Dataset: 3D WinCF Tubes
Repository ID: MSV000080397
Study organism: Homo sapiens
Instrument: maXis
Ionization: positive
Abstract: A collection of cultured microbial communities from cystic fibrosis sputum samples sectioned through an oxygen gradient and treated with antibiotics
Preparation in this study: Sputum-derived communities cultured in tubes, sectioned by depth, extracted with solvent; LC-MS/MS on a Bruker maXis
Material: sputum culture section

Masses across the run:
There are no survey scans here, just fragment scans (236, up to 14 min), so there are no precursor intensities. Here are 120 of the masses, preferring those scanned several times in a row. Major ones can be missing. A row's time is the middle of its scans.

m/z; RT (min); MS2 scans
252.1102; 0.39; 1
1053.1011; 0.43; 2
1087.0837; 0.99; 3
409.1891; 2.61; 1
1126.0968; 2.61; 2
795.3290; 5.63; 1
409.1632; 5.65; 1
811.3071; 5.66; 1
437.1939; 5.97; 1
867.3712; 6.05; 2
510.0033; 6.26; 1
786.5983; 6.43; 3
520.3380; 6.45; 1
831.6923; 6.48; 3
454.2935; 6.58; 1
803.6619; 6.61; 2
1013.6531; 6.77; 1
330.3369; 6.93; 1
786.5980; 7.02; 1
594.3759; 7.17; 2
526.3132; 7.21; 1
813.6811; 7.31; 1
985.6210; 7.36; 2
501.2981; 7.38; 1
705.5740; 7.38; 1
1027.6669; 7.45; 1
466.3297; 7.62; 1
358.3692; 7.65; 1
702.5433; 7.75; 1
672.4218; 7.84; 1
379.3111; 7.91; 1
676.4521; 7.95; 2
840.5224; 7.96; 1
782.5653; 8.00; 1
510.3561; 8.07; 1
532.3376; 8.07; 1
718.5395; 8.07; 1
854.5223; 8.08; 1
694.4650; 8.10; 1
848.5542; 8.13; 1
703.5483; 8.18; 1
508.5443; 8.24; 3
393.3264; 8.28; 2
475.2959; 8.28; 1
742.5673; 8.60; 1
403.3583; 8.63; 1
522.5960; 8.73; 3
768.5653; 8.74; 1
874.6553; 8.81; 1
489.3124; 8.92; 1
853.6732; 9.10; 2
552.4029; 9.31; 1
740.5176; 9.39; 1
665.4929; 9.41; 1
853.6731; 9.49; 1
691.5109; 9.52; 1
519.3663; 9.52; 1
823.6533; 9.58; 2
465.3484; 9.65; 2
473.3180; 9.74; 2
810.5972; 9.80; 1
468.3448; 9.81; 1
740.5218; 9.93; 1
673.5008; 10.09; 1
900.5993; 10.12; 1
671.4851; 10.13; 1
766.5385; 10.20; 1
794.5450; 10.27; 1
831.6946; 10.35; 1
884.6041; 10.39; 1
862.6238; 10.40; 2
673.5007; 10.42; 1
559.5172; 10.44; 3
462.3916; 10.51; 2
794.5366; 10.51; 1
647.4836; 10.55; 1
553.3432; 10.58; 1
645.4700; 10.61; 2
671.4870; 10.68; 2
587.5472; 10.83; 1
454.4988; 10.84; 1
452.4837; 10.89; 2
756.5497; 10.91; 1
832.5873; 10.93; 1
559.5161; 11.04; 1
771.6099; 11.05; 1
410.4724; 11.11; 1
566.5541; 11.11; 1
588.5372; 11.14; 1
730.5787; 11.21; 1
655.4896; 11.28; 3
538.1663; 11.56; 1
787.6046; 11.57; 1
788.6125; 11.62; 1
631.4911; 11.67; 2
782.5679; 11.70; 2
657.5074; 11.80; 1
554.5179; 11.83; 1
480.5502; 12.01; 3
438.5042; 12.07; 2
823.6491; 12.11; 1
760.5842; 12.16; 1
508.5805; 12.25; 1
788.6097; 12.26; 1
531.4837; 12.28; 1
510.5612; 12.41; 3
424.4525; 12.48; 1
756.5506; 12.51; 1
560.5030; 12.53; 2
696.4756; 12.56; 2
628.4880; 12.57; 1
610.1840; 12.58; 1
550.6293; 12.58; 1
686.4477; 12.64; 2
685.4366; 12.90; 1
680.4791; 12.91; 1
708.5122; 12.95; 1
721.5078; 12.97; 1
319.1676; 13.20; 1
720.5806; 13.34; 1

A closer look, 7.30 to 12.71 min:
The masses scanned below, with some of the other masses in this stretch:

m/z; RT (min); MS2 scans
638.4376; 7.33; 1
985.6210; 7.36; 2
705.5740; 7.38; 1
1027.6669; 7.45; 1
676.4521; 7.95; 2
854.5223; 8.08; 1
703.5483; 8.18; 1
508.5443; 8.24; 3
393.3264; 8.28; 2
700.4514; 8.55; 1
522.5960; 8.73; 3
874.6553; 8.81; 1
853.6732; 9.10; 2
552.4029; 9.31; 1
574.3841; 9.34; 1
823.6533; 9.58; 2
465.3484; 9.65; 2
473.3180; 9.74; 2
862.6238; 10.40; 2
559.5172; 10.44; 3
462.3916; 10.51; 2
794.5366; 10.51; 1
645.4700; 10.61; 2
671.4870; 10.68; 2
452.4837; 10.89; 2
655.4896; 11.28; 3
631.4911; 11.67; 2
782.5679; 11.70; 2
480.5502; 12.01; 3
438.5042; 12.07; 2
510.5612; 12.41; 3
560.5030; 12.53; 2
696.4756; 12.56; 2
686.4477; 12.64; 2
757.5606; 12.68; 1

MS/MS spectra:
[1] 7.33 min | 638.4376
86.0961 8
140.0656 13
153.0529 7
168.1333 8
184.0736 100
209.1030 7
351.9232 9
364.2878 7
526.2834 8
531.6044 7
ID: A weak lead: PS O-26:0, C32H64NO9P, [M+H]+. Estimated probability 0.57.
Peak assignments:
- m/z 86.0961 C5H12N+
- m/z 153.0529 C8H9O3+
- m/z 209.1030 C8H17O6+

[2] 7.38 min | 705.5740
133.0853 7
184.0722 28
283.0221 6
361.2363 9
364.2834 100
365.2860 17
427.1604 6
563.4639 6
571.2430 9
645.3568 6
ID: Tentative composition C40H78N2NaO6+. This scan alone may not settle the call. Estimated probability 0.76.

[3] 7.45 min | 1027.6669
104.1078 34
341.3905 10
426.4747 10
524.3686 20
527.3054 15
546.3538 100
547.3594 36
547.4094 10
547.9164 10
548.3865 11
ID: Low-mass fragments fit 104.1078 C5H14NO+. Often a marker: 104.1078 (choline); isomers are possible.

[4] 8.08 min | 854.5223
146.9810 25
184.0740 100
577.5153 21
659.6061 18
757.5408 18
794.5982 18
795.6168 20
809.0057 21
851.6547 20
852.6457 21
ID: No confident match or formula.

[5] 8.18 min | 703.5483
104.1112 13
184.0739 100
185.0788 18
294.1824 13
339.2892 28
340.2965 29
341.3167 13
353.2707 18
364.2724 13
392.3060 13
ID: Tentative composition C39H77NO7P+.

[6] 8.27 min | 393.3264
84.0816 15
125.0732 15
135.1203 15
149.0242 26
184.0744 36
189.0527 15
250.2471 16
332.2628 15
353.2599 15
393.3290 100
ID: Low-mass fragments fit 84.0816 C5H10N+. Often a marker: 84.0816 (lysine or pipecolate immonium); isomers are possible.

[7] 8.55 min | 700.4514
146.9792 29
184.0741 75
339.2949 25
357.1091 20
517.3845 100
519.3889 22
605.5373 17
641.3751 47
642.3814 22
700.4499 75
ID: Tentative composition C35H68NNaO9P+. This ion alone may not settle the call. Estimated probability 0.70.
Peak assignments:
- m/z 641.3751 C32H59NaO9P+ (loss of C3H9N)
- m/z 700.4499 precursor

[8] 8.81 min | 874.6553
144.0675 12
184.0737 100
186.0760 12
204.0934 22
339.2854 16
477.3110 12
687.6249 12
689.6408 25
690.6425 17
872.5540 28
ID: Likely the lipid PS 42:1 (C48H92NO10P, [M+H]+). Estimated probability 0.74.
Peak assignments:
- m/z 339.2854 C21H39O3+
- m/z 687.6249 C45H83O4+
- m/z 689.6408 C45H85O4+

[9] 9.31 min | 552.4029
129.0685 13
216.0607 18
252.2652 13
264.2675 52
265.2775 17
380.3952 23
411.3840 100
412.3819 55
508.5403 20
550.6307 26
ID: lysophosphatidylethanolamine; LPE 23:0; C28H58NO7P; [M+H]+.
Peak assignments:
- m/z 129.0685 C10H9+
- m/z 216.0607 C5H15NO6P+
- m/z 264.2675 C18H34N+
- m/z 411.3840 C26H51O3+

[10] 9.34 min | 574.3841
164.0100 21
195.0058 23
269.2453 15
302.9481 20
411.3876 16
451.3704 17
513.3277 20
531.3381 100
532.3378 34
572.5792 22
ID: Elutes with scan 9, and the two masses fit one molecule, C28H58NO7P, as [M+H]+ there and [M+Na]+ here. So this ion is probably C28H58NNaO7P+.
Peak assignments:
- m/z 269.2453 C17H33O2+
- m/z 451.3704 C26H52NaO4+
- m/z 513.3277 C26H51NaO6P+ (loss of C2H7NO)
- m/z 531.3381 C26H53NaO7P+ (loss of C2H5N)
- m/z 532.3378 C25H52NNaO7P+ (loss of C3H6)

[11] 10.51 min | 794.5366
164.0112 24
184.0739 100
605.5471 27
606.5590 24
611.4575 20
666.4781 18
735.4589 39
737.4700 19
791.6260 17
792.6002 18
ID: Losses from the precursor: C3H9N to 735.4589.

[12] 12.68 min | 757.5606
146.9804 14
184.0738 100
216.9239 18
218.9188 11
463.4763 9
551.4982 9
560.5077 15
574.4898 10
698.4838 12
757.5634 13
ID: A weak lead: PC 34:3, C42H78NO8P, [M+H]+. The selected precursor is its M+1 isotope peak. Estimated probability 0.61.

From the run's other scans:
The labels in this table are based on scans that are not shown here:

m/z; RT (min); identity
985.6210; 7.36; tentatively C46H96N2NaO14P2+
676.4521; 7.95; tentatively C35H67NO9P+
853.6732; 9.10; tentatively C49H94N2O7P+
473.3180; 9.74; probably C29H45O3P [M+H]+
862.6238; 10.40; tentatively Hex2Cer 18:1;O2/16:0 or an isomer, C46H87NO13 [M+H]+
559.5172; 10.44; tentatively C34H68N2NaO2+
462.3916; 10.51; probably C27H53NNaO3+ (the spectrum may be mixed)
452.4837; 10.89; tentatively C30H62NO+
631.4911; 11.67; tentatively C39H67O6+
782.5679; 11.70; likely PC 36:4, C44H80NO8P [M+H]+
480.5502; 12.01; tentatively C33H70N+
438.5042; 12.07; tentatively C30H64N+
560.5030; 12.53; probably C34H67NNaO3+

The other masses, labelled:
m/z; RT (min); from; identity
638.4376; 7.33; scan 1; tentatively PS O-26:0, C32H64NO9P [M+H]+
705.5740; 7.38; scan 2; tentatively C40H78N2NaO6+
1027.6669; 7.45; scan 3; unassigned
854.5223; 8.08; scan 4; unassigned
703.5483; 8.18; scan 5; perhaps an isotope peak of C39H77NO7P+
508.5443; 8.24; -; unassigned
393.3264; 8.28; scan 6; unassigned
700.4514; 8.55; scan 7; tentatively C35H68NNaO9P+
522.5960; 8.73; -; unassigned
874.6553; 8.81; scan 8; likely PS 42:1, C48H92NO10P [M+H]+
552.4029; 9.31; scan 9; LPE 23:0, C28H58NO7P [M+H]+
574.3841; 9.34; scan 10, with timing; probably [M+Na]+ of the molecule that gives 552.4029 (LPE 23:0)
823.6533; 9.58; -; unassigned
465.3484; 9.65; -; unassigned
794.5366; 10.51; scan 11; unassigned
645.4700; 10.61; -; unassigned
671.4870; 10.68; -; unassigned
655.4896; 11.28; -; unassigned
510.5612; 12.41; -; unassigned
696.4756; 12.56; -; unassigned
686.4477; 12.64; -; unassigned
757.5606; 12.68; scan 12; perhaps an isotope peak of C42H79NO8P+

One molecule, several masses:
- At 9.31 min, 2 masses probably come from one molecule, LPE 23:0 (C28H58NO7P): 552.4029 [M+H]+ and 574.3841 [M+Na]+.